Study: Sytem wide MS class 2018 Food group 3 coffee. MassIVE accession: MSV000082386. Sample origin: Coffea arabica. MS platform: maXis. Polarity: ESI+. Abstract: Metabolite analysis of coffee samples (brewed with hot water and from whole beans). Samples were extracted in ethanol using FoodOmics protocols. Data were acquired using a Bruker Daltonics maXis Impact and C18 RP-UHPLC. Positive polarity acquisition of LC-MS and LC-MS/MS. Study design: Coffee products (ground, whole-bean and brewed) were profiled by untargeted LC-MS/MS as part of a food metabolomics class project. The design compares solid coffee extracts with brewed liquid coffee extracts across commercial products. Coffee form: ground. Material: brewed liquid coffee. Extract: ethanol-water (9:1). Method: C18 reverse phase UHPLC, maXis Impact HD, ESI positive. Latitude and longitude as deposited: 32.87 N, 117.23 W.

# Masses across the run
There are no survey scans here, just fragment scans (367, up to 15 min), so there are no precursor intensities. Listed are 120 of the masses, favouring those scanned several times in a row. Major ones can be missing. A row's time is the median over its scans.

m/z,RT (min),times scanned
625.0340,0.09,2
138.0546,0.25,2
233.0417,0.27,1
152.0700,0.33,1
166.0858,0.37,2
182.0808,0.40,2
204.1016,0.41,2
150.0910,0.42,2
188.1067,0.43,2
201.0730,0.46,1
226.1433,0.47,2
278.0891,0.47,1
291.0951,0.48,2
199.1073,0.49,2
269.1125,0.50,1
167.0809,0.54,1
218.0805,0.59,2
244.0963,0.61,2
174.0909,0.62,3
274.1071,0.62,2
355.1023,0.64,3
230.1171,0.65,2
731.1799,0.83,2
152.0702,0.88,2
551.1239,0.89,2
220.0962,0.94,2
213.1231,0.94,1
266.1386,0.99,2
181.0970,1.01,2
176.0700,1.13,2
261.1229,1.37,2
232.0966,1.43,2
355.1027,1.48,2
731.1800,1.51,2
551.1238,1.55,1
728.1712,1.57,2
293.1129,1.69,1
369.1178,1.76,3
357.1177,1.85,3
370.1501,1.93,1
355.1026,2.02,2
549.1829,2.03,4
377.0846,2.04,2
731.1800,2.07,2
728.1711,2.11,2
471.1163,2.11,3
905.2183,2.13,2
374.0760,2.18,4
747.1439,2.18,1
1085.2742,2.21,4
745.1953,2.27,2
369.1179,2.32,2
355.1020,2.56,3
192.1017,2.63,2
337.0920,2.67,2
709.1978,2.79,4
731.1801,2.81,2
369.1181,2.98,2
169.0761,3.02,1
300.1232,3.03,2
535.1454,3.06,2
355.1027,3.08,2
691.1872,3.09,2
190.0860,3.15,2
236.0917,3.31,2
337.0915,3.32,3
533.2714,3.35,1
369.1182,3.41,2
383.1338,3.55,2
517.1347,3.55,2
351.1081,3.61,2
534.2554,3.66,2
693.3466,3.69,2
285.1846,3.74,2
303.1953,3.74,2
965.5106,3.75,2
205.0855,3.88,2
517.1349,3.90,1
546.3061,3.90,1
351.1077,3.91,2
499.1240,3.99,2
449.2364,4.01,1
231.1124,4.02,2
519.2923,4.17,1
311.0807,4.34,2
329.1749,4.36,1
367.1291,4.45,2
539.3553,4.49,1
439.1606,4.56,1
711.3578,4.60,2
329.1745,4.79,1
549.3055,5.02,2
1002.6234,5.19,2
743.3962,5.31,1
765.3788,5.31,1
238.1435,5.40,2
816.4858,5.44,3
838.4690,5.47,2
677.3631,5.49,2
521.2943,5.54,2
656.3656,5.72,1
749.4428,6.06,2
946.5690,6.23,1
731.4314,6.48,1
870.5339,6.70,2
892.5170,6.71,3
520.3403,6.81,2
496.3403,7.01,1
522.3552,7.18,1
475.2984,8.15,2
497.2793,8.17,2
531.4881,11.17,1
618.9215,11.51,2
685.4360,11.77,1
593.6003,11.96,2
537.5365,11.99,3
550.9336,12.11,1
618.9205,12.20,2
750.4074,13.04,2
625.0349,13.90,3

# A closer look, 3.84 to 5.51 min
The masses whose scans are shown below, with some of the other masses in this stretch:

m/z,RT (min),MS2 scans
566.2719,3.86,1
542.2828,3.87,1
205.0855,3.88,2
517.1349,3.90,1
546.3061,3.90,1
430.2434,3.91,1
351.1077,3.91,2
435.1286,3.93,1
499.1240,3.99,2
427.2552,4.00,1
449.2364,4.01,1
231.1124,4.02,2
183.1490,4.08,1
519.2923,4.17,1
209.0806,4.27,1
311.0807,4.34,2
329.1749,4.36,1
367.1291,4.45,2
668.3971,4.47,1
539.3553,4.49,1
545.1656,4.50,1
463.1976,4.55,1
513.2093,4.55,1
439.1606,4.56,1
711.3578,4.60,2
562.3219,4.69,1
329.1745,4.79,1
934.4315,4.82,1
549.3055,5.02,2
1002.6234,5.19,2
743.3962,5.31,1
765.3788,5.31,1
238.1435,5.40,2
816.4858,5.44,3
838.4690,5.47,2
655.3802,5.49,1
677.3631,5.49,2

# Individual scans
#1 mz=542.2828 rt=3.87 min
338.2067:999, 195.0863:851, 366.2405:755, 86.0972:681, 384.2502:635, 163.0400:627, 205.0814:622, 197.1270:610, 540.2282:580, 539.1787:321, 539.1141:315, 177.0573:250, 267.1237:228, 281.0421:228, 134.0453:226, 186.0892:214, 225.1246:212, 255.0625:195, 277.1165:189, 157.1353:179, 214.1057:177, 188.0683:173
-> Ion C24H40N5O9+, likely [M+H]+ of C24H39N5O9; structure open. This scan alone may not settle the call. (p = 0.84).
Peak formulas, by exact mass: 86.0972: C5H12N+; 177.0573: C13H7N+•; 205.0814: C7H13N2O5+; 225.1246: C14H15N3+•; 255.0625: C13H9N3O3+•; 338.2067: C17H28N3O4+

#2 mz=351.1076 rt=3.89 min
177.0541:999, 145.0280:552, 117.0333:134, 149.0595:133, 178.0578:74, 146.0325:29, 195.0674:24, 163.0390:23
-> The ion is C17H19O8+. (p = 1.00).
Peak formulas, by exact mass: 117.0333: C8H5O+; 145.0280: C9H5O2+; 149.0595: C9H9O2+; 177.0541: C10H9O3+

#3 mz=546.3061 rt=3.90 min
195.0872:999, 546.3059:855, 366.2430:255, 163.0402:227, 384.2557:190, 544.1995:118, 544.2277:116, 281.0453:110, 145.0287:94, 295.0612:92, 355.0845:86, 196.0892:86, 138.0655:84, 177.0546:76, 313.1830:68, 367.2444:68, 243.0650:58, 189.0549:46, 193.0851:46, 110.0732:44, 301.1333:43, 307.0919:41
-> Losses from the precursor: C6H12O6 to 366.2430. Low-mass fragments fit 138.0655 C6H8N3O+.

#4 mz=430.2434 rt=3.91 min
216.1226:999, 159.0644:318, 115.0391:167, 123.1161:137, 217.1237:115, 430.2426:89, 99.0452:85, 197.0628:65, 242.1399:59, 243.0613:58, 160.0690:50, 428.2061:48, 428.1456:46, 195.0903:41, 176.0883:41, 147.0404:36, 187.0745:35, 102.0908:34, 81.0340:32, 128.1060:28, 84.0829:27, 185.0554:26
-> [M+H]+ of C21H35NO8, probably COC(=O)CCC(=O)OCCN1C(C)(C)CC(OC(=O)CCC(=O)OC)CC1(C)C. (p = 0.76). Likely class: Carboxylic acids and derivatives.
Possible structures for C21H35NO8 [M+H]+ (probability): COC(=O)CCC(=O)OCCN1C(C)(C)CC(OC(=O)CCC(=O)OC)CC1(C)C: 0.76; not listed: 0.24
Peak formulas, by exact mass: 115.0391: C5H7O3+ (*C(=O)CCC(=O)OC); 123.1161: C9H15+; 159.0644: C7H11O4+ (*CCOC(=O)CCC(=O)OC); 216.1226: C10H18NO4+; 430.2426: C21H36NO8+ (precursor)

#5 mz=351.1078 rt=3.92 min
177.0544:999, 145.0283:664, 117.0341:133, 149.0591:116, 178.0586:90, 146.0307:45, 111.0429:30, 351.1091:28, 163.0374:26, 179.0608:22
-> The ion is C17H19O8+. (p = 1.00).
Peak formulas, by exact mass: 117.0341: C8H5O+; 145.0283: C9H5O2+; 149.0591: C9H9O2+; 177.0544: C10H9O3+; 351.1091: C17H19O8+ (precursor)

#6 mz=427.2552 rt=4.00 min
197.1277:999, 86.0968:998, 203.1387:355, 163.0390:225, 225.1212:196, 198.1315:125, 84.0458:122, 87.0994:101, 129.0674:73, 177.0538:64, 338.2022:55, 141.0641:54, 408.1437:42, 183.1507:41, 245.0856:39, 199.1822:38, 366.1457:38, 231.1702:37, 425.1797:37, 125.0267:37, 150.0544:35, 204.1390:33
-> Ion C20H35N4O6+, likely [M+H]+ of C20H34N4O6; structure open. (p = 0.82).
Possible structures for C20H34N4O6 [M+H]+ (probability): CC(C)CC(NC(=O)C(CC(C)C)NC(=O)C1CCC(=O)N1)C(=O)NC(C)C(=O)O (in silico): 0.07; CCC(C)C(NC(=O)C1CCC(=O)N1)C(=O)NC(C(=O)NC(C)C(=O)O)C(C)CC (in silico): 0.05; CCC(C)C(NC(=O)C1CCC(=O)N1)C(=O)NC(CC(C)C)C(=O)NC(C)C(=O)O (in silico): 0.03; not listed: 0.85
Peak formulas, by exact mass: 86.0968: C5H12N+; 163.0390: C9H7O3+; 177.0538: C10H9O3+; 197.1277: C10H17N2O2+; 203.1387: C9H19N2O3+

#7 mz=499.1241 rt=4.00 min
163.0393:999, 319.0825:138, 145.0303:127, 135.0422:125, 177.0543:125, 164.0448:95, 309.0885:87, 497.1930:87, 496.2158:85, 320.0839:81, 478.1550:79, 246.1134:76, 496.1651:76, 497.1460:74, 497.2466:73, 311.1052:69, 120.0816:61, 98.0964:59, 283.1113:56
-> The ion is C25H23O11+. This scan alone may not settle the call. (p = 0.96).
Possible structures (probability): 3,4-Dicaffeoyl-1,5-quinolactone, O=C(C=Cc1ccc(O)c(O)c1)OC1CC2(O)CC(OC2=O)C1OC(=O)C=Cc1ccc(O)c(O)c1 as [M+H]+: 0.06; Isochlorogenic acid A, O=C(C=Cc1ccc(O)c(O)c1)OC1CC(O)(C(=O)O)CC(OC(=O)C=Cc2ccc(O)c(O)c2)C1O as [M+H-H2O]+: 0.04; not listed: 0.90
Peak formulas, by exact mass: 163.0393: C9H7O3+; 177.0543: C10H9O3+; 283.1113: C21H15O+; 311.1052: C22H15O2+; 319.0825: C16H15O7+

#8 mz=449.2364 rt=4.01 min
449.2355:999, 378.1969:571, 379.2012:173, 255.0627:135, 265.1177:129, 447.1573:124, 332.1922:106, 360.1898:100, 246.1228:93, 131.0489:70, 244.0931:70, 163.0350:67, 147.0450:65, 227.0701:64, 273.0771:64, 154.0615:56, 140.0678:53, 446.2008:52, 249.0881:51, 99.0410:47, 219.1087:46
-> Appears at about the same time as scan 6, and the two masses fit one molecule, C20H34N4O6, as [M+H]+ there and [M+Na]+ here. So this ion is probably C20H34N4NaO6+.

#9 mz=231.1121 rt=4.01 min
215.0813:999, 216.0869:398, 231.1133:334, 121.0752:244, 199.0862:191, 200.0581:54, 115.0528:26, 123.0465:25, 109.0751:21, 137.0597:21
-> Ion C13H15N2O2+, likely [M+H]+ of C13H14N2O2; structure open. (p = 0.86).
Possible structures for C13H14N2O2 [M+H]+ (probability): 2-methoxy-4-[(E)-2-(5-methyl-1H-pyrazol-3-yl)ethenyl]phenol, COc1cc(C=Cc2cc(C)[nH]n2)ccc1O: 0.08; 3-methoxy-4-[(E)-2-(5-methyl-1H-pyrazol-3-yl)ethenyl]phenol, COc1cc(O)ccc1C=Cc1cc(C)[nH]n1: 0.05; 2-methoxy-5-[2-(5-methyl-1H-pyrazol-3-yl)ethenyl]phenol, COc1ccc(C=Cc2cc(C)[nH]n2)cc1O: 0.04; not listed: 0.83
Peak formulas, by exact mass: 121.0752: C7H9N2+; 199.0862: C12H11N2O+ (loss of CH4O); 215.0813: C12H11N2O2+ (loss of CH4); 231.1133: C13H15N2O2+ (precursor)

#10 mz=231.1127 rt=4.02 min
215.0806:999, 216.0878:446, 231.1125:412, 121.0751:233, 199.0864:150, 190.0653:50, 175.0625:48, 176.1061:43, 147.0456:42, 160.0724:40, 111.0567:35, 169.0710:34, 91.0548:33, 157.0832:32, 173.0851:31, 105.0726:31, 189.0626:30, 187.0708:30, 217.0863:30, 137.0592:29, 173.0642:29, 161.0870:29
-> Ion C13H15N2O2+, likely [M+H]+ of C13H14N2O2; structure open. (p = 0.85).
Possible structures for C13H14N2O2 [M+H]+ (probability): 2-methoxy-4-[(E)-2-(5-methyl-1H-pyrazol-3-yl)ethenyl]phenol, COc1cc(C=Cc2cc(C)[nH]n2)ccc1O: 0.08; 3-methoxy-4-[(E)-2-(5-methyl-1H-pyrazol-3-yl)ethenyl]phenol, COc1cc(O)ccc1C=Cc1cc(C)[nH]n1: 0.05; 2-methoxy-5-[2-(5-methyl-1H-pyrazol-3-yl)ethenyl]phenol, COc1ccc(C=Cc2cc(C)[nH]n2)cc1O: 0.04; not listed: 0.83
Peak formulas, by exact mass: 121.0751: C7H9N2+; 176.1061: C11H14NO+ (loss of C2HNO); 199.0864: C12H11N2O+ (loss of CH4O); 215.0806: C12H11N2O2+ (loss of CH4); 216.0878: C12H12N2O2+•; 231.1125: C13H15N2O2+ (precursor)

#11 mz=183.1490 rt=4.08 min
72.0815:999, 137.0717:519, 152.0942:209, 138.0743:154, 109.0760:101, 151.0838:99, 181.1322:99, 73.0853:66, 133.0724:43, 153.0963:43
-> The ion is C10H19N2O+. This scan alone may not settle the call. (p = 0.90).
Peak formulas, by exact mass: 72.0815: C4H10N+; 109.0760: C6H9N2+ (loss of C4H10O)

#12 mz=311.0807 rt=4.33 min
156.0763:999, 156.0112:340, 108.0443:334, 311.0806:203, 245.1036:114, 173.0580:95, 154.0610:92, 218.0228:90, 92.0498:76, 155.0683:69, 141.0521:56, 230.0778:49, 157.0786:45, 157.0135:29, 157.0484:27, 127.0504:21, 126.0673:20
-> [M+H]+ of C12H14N4O4S, probably Sulfadimethoxine, COc1cc(NS(=O)(=O)c2ccc(N)cc2)nc(OC)n1. (p = 0.79).
Possible structures for C12H14N4O4S [M+H]+ (probability): Sulfadimethoxine, COc1cc(NS(=O)(=O)c2ccc(N)cc2)nc(OC)n1: 0.79; sulphamoprine, COc1cc(OC)nc(NS(=O)(=O)c2ccc(N)cc2)n1: 0.09; Sulfadoxine, COc1ncnc(NS(=O)(=O)c2ccc(N)cc2)c1OC: 0.05; not listed: 0.07
Peak formulas, by exact mass: 92.0498: C6H6N+ (*c1ccc(N)cc1); 108.0443: C6H6NO+; 154.0610: C6H8N3O2+ (*Nc1cc(OC)nc(OC)n1); 156.0112: C6H6NO2S+ (*S(=O)(=O)c1ccc(N)cc1); 156.0763: C6H10N3O2+ (*Nc1cc(OC)nc(OC)n1); 218.0228: C6H8N3O4S+ (*S(=O)(=O)Nc1cc(OC)nc(OC)n1); 245.1036: C12H13N4O2+ (loss of H2O2S); 311.0806: C12H15N4O4S+ (precursor)

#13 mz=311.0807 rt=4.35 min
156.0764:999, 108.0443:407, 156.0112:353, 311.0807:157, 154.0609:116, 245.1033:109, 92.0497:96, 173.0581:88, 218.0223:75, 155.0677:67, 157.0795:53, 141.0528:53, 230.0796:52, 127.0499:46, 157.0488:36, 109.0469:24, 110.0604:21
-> [M+H]+ of C12H14N4O4S, probably Sulfadimethoxine, COc1cc(NS(=O)(=O)c2ccc(N)cc2)nc(OC)n1. (p = 0.79).
Possible structures for C12H14N4O4S [M+H]+ (probability): Sulfadimethoxine, COc1cc(NS(=O)(=O)c2ccc(N)cc2)nc(OC)n1: 0.79; sulphamoprine, COc1cc(OC)nc(NS(=O)(=O)c2ccc(N)cc2)n1: 0.09; Sulfadoxine, COc1ncnc(NS(=O)(=O)c2ccc(N)cc2)c1OC: 0.05; not listed: 0.07
Peak formulas, by exact mass: 92.0497: C6H6N+ (*c1ccc(N)cc1); 108.0443: C6H6NO+; 127.0499: C5H7N2O2+; 154.0609: C6H8N3O2+ (*Nc1cc(OC)nc(OC)n1); 156.0112: C6H6NO2S+ (*S(=O)(=O)c1ccc(N)cc1); 156.0764: C6H10N3O2+ (*Nc1cc(OC)nc(OC)n1); 218.0223: C6H8N3O4S+ (*S(=O)(=O)Nc1cc(OC)nc(OC)n1); 245.1033: C12H13N4O2+ (loss of H2O2S); 311.0807: C12H15N4O4S+ (precursor)

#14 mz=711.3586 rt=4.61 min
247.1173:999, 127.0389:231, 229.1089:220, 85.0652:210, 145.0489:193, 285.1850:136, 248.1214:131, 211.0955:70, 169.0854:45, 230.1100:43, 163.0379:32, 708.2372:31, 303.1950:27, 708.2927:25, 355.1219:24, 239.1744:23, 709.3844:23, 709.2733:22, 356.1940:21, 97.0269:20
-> Tentative composition C36H55O14+. (p = 0.56).
Peak formulas, by exact mass: 85.0652: C5H9O+; 127.0389: C6H7O3+; 145.0489: C6H9O4+; 169.0854: C9H13O3+; 211.0955: C11H15O4+; 247.1173: C11H19O6+; 285.1850: C19H25O2+

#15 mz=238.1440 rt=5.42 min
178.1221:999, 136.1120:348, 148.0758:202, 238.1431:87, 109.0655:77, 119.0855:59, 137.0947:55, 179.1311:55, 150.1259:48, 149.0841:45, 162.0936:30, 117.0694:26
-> Ion C13H20NO3+, likely [M+H]+ of C13H19NO3; structure open. (p = 0.85).
Peak formulas, by exact mass: 109.0655: C7H9O+; 119.0855: C9H11+; 136.1120: C9H14N+; 148.0758: C9H10NO+ (loss of C4H10O2); 178.1221: C11H16NO+ (loss of C2H4O2); 238.1431: C13H20NO3+ (precursor)

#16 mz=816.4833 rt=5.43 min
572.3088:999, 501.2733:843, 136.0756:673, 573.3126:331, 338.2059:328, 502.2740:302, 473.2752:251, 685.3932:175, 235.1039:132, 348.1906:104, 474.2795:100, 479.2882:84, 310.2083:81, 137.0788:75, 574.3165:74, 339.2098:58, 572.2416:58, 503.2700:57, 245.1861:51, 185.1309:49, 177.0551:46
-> Ion C41H66N7O10+, likely [M+H]+ of C41H65N7O10; structure open. (p = 0.74).
Peak formulas, by exact mass: 136.0756: C8H10NO+; 177.0551: C10H9O3+; 235.1039: C7H15N4O5+; 245.1861: C12H25N2O3+; 310.2083: C11H28N5O5+; 338.2059: C17H28N3O4+; 503.2700: C22H39N4O9+; 572.3088: C29H42N5O7+

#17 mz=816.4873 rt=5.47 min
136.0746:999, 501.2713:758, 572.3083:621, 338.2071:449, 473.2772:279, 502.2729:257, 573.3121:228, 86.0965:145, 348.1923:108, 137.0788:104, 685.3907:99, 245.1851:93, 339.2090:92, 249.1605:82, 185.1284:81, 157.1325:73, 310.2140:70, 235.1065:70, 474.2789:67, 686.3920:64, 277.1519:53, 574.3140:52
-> Ion C41H66N7O10+, likely [M+H]+ of C41H65N7O10; structure open. (p = 0.75).
Peak formulas, by exact mass: 86.0965: C5H12N+; 136.0746: C8H10NO+; 157.1325: C8H17N2O+; 185.1284: C9H17N2O2+; 235.1065: C12H15N2O3+; 245.1851: C12H25N2O3+; 249.1605: C14H21N2O2+; 572.3083: C29H42N5O7+

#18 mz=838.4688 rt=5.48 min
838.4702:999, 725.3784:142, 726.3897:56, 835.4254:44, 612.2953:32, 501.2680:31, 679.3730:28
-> Appears at about the same time as scan 16, and the two masses fit one molecule, C41H65N7O10, as [M+H]+ there and [M+Na]+ here. That would make the ion C41H65N7NaO10+.
Peak formulas, by exact mass: 725.3784: C38H53N4O10+; 838.4702: C41H65N7NaO10+ (precursor)

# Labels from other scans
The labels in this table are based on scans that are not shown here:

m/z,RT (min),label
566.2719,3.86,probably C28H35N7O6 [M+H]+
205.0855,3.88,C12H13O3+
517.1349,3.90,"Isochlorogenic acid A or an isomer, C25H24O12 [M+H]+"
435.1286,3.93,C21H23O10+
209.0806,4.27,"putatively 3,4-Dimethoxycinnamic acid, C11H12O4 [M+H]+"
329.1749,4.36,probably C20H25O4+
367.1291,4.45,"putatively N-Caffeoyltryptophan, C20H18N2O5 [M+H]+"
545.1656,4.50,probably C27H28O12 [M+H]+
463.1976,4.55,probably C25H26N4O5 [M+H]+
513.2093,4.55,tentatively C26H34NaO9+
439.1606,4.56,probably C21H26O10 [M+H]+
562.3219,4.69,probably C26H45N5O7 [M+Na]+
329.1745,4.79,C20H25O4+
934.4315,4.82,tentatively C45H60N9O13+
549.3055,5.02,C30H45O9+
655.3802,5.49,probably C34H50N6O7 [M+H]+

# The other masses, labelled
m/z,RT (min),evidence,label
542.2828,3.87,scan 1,probably C24H39N5O9 [M+H]+
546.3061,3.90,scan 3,unlabelled
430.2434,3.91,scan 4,"likely COC(=O)CCC(=O)OCCN1C(C)(C)CC(OC(=O)CCC(=O)OC)CC1(C)C, C21H35NO8 [M+H]+, usually a lab contaminant"
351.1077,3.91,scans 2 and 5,C17H19O8+
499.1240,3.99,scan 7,probably C25H23O11+
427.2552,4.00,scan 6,probably C20H34N4O6 [M+H]+
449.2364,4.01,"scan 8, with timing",probably [M+Na]+ of the molecule that gives 427.2552 (C20H34N4O6)
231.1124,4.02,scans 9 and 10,probably C13H14N2O2 [M+H]+
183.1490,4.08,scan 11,probably C10H19N2O+
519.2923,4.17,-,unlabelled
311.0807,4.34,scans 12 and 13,"likely Sulfadimethoxine, C12H14N4O4S [M+H]+, often an added standard"
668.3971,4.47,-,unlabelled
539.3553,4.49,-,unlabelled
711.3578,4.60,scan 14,tentatively C36H55O14+
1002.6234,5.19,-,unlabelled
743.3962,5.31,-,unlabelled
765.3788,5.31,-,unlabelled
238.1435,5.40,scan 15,probably C13H19NO3 [M+H]+
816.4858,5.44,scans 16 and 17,probably C41H65N7O10 [M+H]+
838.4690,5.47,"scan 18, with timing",probably [M+Na]+ of the molecule that gives 816.4858 (C41H65N7O10)
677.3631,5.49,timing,probably [M+Na]+ of the molecule that gives 655.3802 (C34H50N6O7)

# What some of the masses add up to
- At 4.00 min, 2 masses probably come from one molecule, C20H34N4O6: 427.2552 [M+H]+ and 449.2364 [M+Na]+.
- At 5.44 min, 2 masses probably come from one molecule, C41H65N7O10: 816.4858 [M+H]+ and 838.4690 [M+Na]+.
- At 5.49 min, 2 masses probably come from one molecule, C34H50N6O7: 655.3802 [M+H]+ and 677.3631 [M+Na]+.